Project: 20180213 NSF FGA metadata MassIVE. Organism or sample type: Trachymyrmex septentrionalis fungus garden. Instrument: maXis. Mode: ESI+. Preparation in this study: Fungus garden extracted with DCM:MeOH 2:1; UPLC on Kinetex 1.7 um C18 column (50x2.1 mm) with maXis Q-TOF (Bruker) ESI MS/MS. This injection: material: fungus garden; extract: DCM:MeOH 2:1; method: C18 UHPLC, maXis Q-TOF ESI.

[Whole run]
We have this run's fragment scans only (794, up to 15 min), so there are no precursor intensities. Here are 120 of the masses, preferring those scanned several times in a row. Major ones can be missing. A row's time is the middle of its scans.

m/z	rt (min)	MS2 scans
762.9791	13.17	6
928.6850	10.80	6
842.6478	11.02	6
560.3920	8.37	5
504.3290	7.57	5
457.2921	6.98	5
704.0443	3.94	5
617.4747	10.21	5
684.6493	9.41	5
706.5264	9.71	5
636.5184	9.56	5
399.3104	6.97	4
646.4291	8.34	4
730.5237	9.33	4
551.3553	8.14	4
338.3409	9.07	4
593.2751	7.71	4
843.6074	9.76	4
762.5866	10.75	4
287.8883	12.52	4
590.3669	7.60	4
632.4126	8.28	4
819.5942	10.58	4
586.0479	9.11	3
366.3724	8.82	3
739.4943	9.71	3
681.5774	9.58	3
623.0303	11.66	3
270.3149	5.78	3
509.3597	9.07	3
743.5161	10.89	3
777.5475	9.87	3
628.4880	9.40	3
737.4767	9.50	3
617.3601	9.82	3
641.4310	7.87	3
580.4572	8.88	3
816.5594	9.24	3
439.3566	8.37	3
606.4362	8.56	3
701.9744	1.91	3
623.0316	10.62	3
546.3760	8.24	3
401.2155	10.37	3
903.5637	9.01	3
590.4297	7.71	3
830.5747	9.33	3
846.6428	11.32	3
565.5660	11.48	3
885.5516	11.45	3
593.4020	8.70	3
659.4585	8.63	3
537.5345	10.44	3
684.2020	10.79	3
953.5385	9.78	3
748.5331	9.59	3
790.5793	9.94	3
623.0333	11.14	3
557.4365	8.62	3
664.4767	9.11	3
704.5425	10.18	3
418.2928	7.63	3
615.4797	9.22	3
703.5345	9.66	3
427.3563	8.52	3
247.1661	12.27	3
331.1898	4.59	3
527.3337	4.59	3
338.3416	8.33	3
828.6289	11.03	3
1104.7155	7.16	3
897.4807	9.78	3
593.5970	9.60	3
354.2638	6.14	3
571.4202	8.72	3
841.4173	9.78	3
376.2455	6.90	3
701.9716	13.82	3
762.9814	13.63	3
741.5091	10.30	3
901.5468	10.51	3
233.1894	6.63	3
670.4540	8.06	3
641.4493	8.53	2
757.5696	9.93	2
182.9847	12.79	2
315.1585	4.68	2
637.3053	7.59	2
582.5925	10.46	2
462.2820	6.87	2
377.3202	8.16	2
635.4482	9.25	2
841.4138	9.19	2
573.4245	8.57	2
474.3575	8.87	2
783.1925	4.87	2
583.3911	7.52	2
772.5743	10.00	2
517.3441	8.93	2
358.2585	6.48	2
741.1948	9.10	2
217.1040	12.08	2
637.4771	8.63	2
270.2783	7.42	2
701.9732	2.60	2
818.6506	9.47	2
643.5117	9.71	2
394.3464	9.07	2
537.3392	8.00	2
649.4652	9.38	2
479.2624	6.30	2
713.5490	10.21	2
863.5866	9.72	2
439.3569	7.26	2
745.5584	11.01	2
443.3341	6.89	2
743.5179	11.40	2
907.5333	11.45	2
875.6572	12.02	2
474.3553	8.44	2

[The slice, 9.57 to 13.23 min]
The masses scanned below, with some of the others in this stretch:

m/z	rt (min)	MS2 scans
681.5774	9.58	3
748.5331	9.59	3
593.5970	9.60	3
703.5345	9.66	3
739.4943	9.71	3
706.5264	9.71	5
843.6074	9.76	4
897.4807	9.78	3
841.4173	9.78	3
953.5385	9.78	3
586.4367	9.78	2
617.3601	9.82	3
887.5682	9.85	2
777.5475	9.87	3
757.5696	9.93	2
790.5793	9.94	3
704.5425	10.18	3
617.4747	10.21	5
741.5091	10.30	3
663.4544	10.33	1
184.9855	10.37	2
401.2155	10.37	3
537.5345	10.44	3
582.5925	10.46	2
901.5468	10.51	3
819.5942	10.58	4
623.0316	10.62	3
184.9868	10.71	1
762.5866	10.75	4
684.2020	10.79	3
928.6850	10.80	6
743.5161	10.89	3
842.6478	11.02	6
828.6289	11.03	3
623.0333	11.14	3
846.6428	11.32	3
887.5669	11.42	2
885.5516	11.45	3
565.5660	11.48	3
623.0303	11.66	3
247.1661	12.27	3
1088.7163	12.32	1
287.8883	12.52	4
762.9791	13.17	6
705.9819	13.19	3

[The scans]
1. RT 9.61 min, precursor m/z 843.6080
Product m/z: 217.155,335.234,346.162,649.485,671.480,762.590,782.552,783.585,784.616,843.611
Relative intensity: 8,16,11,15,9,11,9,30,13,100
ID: Precursor loses C2H4O2 to 783.585.

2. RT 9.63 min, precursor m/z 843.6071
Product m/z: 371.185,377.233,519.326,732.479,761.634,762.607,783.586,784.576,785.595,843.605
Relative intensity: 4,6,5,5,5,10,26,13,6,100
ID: Precursor loses C2H4O2 to 783.586.

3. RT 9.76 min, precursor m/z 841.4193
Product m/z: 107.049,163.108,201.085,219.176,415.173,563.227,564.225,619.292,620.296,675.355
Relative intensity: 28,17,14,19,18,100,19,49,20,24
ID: Tentatively CC(C)(C)c1cc(CCC(=O)OCC(COC(=O)CCc2ccc(O)cc2)(COC(=O)CCc2ccc(O)cc2)COC(=O)CCc2ccc(O)cc2)cc(C(C)(C)C)c1O (C49H60O12, [M+H]+). Estimated probability 0.61. Likely class: Carboxylic acids and derivatives.
Peak formulas, by exact mass: m/z 107.049 C7H7O+ | m/z 415.173 C23H27O7+ | m/z 563.227 C32H35O9+ | m/z 619.292 C36H43O9+ | m/z 675.355 C40H51O9+
Candidates for C49H60O12 [M+H]+, with the chance of each: CC(C)(C)c1cc(CCC(=O)OCC(COC(=O)CCc2ccc(O)cc2)(COC(=O)CCc2ccc(O)cc2)COC(=O)CCc2ccc(O)cc2)cc(C(C)(C)C)c1O, p=61% | something else, p=39%

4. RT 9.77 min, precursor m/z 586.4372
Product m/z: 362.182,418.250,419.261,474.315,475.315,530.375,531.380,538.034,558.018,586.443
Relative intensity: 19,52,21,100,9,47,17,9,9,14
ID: Likely formula C36H60NO3P ([M+H]+, ion C36H61NO3P+). Estimated probability 0.78. Likely class: Benzene and substituted derivatives.
Peak formulas, by exact mass: m/z 418.250 C24H37NO3P+ | m/z 474.315 C28H45NO3P+ | m/z 530.375 C32H53NO3P+ | m/z 586.443 C36H61NO3P+ (precursor)
Candidates for C36H60NO3P [M+H]+, with the chance of each: CCCCN(CCCC)P(=O)(Oc1ccc(C(C)(C)C)cc1C(C)(C)C)Oc1ccc(C(C)(C)C)cc1C(C)(C)C (in silico), p=11% | CC(C)(C)c1cc(C(C)(C)C)c(OP(N)(=O)Oc2c(C(C)(C)C)cc(C(C)(C)C)cc2C(C)(C)C)c(C(C)(C)C)c1 (in silico), p=3% | something else, p=86%

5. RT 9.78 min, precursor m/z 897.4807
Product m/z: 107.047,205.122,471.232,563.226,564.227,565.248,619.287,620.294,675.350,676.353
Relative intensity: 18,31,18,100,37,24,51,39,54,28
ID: Best ion formula, uncertain: C53H69O12+. Estimated probability 0.57.
Peak formulas, by exact mass: m/z 205.122 C13H17O2+ | m/z 471.232 C34H31O2+ | m/z 563.226 C32H35O9+ | m/z 619.287 C36H43O9+ | m/z 675.350 C40H51O9+
Candidates for C53H68O12 [M+H]+, with the chance of each: CC(C)(C)c1cc(CCC(=O)OCC(COC(=O)CCc2ccc(O)cc2)(COC(=O)CCc2ccc(O)cc2)COC(=O)CCc2cc(C(C)(C)C)c(O)c(C(C)(C)C)c2)ccc1O (in silico), p=14% | something else, p=86%

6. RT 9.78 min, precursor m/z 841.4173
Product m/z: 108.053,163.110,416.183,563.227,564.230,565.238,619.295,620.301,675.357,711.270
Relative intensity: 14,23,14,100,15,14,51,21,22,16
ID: Tentatively CC(C)(C)c1cc(CCC(=O)OCC(COC(=O)CCc2ccc(O)cc2)(COC(=O)CCc2ccc(O)cc2)COC(=O)CCc2ccc(O)cc2)cc(C(C)(C)C)c1O (C49H60O12, [M+H]+). Estimated probability 0.60. Likely class: Carboxylic acids and derivatives.
Peak formulas, by exact mass: m/z 163.110 C11H15O+ | m/z 563.227 C32H35O9+ | m/z 565.238 C32H37O9+
Candidates for C49H60O12 [M+H]+, with the chance of each: CC(C)(C)c1cc(CCC(=O)OCC(COC(=O)CCc2ccc(O)cc2)(COC(=O)CCc2ccc(O)cc2)COC(=O)CCc2ccc(O)cc2)cc(C(C)(C)C)c1O, p=60% | something else, p=40%

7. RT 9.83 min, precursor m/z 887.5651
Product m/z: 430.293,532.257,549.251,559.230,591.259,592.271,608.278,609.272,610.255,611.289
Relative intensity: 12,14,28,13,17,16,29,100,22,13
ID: Best ion formula, uncertain: C55H75N4O6+. Estimated probability 0.78. Likely class: Tetrapyrroles and derivatives.
Peak formulas, by exact mass: m/z 532.257 C34H34N3O3+ | m/z 549.251 C33H33N4O4+ | m/z 559.230 C34H31N4O4+ | m/z 591.259 C35H35N4O5+ | m/z 592.271 C37H38NO6+ | m/z 608.278 C36H38N3O6+ | m/z 609.272 C35H37N4O6+ | m/z 611.289 C35H39N4O6+
Candidates for C55H74N4O6 [M+H]+, with the chance of each: Bacteriochlorophyll B, CC=C1c2cc3[nH]c4c(c3C)C(=O)C(C(=O)OC)c4c3nc(cc4[nH]c(cc(n2)C1C)c(C(C)=O)c4C)C(C)C3CCC(=O)OCC=C(C)CCCC(C)CCCC(C)CCCC(C)C, p=14% | C=Cc1c(C)c2cc3nc(c4c5[nH]c(cc6nc(cc1[nH]2)C(CO)=C6CC)c(C)c5C(O)=C4C(=O)OC)C(CCC(=O)OCC=C(C)CCCC(C)CCCC(C)CCCC(C)C)C3C, p=6% | C=Cc1c(=CO)c2cc3nc(c4c5nc(cc6[nH]c(cc1[nH]2)c(C)c6CC)=C(C)C5=C(O)C4C(=O)OC)C(CCC(=O)OCC=C(C)CCCC(C)CCCC(C)CCCC(C)C)C3C, p=5% | something else, p=75%

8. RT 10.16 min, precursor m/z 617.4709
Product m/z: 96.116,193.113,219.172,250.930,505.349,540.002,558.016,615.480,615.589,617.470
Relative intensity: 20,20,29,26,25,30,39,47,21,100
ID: Unknown.

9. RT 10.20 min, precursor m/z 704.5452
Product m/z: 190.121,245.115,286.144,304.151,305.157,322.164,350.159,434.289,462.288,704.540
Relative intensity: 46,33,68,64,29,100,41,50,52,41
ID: Formula candidates: C42H74NO7+, score 0.70. Top candidate: [M+H]+ of C42H73NO7. If C42H74NO7+: fragments: 462.288 C26H40NO6+, 434.289 C25H40NO5+, 350.159 C18H24NO6+, 322.164 C17H24NO5+, 286.144 C17H20NO3+, 245.115 C15H17O3+, 190.121 C12H16NO+.

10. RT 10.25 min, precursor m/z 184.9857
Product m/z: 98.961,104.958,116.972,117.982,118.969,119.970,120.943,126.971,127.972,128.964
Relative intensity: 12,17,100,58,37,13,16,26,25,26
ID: Reads as inorganic or metal-containing ion. Estimated probability 0.80.

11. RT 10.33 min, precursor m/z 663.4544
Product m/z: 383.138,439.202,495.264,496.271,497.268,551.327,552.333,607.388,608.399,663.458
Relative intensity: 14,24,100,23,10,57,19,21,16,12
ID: Tentative: Tris(2,4-di-tert-butylphenyl)phosphate (C42H63O4P, [M+H]+), O=P(Oc1ccc(C(C)(C)C)cc1C(C)(C)C)(Oc1ccc(C(C)(C)C)cc1C(C)(C)C)Oc1ccc(C(C)(C)C)cc1C(C)(C)C, or a close isomer. Belongs to Organic acids and derivatives / Organic phosphoric acids and derivatives.
Peak formulas, by exact mass: m/z 383.138 C22H24O4P+ | m/z 439.202 C26H32O4P+ | m/z 495.264 C30H40O4P+ | m/z 551.327 C34H48O4P+ | m/z 607.388 C38H56O4P+ | m/z 663.458 C42H64O4P+ (precursor)

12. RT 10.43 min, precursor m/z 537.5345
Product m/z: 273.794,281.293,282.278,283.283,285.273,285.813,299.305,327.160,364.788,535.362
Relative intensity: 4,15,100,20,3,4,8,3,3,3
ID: [M+H]+ of C34H68N2O2; a weak lead is N-[2-(hexadecanoylamino)ethyl]hexadecanamide, CCCCCCCCCCCCCCCC(=O)NCCNC(=O)CCCCCCCCCCCCCCC or something close to it. Estimated probability 0.59. Likely class: Fatty Acyls.
Peak formulas, by exact mass: m/z 281.293 C18H37N2+ | m/z 282.278 C18H36NO+ | m/z 299.305 C18H39N2O+

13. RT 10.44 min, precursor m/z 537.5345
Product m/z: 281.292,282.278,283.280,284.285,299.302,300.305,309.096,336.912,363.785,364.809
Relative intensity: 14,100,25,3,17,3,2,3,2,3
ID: [M+H]+ of C34H68N2O2; a weak lead is N-[2-(hexadecanoylamino)ethyl]hexadecanamide, CCCCCCCCCCCCCCCC(=O)NCCNC(=O)CCCCCCCCCCCCCCC or something close to it. Estimated probability 0.59. Likely class: Fatty Acyls. This scan alone may not settle the call.
Peak formulas, by exact mass: m/z 281.292 C18H37N2+ | m/z 282.278 C18H36NO+ | m/z 299.302 C18H39N2O+

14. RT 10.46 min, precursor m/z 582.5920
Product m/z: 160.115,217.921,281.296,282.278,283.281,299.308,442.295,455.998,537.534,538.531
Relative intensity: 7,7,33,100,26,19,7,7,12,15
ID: [M+NH4]+ of C36H72N2O2; a weak lead is N-[2-(hexadecanoylamino)ethyl]octadecanamide, CCCCCCCCCCCCCCCCCC(=O)NCCNC(=O)CCCCCCCCCCCCCCC or something close to it. This scan alone may not settle the call. Estimated probability 0.67.
Peak formulas, by exact mass: m/z 281.296 C18H37N2+ | m/z 282.278 C18H36NO+ | m/z 299.308 C18H39N2O+ | m/z 537.534 C34H69N2O2+ | m/z 538.531 C33H68N3O2+

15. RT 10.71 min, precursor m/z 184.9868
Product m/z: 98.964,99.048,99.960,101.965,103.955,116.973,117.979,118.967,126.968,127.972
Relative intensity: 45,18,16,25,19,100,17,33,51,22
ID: Reads as inorganic or metal-containing ion. Estimated probability 0.80.

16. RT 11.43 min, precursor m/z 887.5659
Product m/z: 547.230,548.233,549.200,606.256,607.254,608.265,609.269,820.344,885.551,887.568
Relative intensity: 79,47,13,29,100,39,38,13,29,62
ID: Best ion formula, uncertain: C55H73N4O6+. The selected precursor is its M+2 isotope peak. Estimated probability 0.53.

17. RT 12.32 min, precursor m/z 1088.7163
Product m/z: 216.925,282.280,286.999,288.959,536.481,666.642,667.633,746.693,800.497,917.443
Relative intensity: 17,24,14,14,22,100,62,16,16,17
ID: Best ion formula, uncertain: C54H107NO18P+. Estimated probability 0.58.
Peak formulas, by exact mass: m/z 282.280 C18H36NO+ | m/z 288.959 C5H6O12P+
Candidates for C54H106NO18P [M+H]+, with the chance of each: MIPC t18:0/24:0, CCCCCCCCCCCCCCCCCCCCCCC(O)C(=O)NC(COP(=O)(O)OC1C(O)C(O)C(O)C(O)C1OC1OC(CO)C(O)C(O)C1O)C(O)C(O)CCCCCCCCCCCCCC, p=20% | MIPC t20:0/22:0, CCCCCCCCCCCCCCCCCCCCC(O)C(=O)NC(COP(=O)(O)OC1C(O)C(O)C(O)C(O)C1OC1OC(CO)C(O)C(O)C1O)C(O)C(O)CCCCCCCCCCCCCCCC, p=5% | something else, p=75%

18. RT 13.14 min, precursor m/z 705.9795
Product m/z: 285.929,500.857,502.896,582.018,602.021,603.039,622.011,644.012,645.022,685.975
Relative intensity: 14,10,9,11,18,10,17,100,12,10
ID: Formula C19H22FNO20S2 ([M+K]+), rings plus double bonds: 9. No structure assigned.
Peak formulas, by exact mass: m/z 602.021 C17H22FKNO17S+ | m/z 685.975 C19H21KNO20S2+

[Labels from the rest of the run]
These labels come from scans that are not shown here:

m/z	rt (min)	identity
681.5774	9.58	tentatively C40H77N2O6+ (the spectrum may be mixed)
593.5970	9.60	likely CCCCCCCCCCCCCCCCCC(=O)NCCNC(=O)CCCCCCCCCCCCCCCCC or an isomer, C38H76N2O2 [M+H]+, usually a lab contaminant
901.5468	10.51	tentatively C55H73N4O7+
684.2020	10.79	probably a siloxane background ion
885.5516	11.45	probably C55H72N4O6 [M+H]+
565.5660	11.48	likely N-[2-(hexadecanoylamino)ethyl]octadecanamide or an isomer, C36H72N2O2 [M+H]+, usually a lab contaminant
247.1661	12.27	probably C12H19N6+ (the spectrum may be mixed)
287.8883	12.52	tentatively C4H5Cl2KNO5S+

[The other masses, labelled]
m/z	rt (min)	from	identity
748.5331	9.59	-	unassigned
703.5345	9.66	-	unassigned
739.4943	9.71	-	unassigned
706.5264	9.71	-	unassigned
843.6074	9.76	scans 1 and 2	unassigned
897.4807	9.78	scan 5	tentatively C53H69O12+
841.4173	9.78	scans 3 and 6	tentatively CC(C)(C)c1cc(CCC(=O)OCC(COC(=O)CCc2ccc(O)cc2)(COC(=O)CCc2ccc(O)cc2)COC(=O)CCc2ccc(O)cc2)cc(C(C)(C)C)c1O, C49H60O12 [M+H]+, usually a lab contaminant
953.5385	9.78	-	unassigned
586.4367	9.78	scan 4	probably C36H60NO3P [M+H]+
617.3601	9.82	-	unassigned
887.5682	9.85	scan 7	tentatively C55H75N4O6+
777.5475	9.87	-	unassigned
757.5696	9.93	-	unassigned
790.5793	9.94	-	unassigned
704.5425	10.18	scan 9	unassigned
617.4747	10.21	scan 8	unassigned
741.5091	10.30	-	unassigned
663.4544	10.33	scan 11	tentatively Tris(2,4-di-tert-butylphenyl)phosphate or an isomer, C42H63O4P [M+H]+, usually a lab contaminant
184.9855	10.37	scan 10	probably an inorganic or metal-containing ion
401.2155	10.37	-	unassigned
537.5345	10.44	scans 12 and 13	tentatively N-[2-(hexadecanoylamino)ethyl]hexadecanamide or an isomer, C34H68N2O2 [M+H]+, usually a lab contaminant
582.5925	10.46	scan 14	tentatively N-[2-(hexadecanoylamino)ethyl]octadecanamide or an isomer, C36H72N2O2 [M+NH4]+, usually a lab contaminant
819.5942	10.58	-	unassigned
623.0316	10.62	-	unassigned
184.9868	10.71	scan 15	probably an inorganic or metal-containing ion
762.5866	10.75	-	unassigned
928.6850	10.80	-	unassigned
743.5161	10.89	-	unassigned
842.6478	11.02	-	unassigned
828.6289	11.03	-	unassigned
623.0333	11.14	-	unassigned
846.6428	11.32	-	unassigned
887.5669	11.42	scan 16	perhaps an isotope peak of C55H73N4O6+
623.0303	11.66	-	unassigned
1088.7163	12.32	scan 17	tentatively C54H107NO18P+
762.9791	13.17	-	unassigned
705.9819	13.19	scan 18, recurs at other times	probably C19H22FNO20S2 [M+K]+ (perhaps background, or a peak's tail)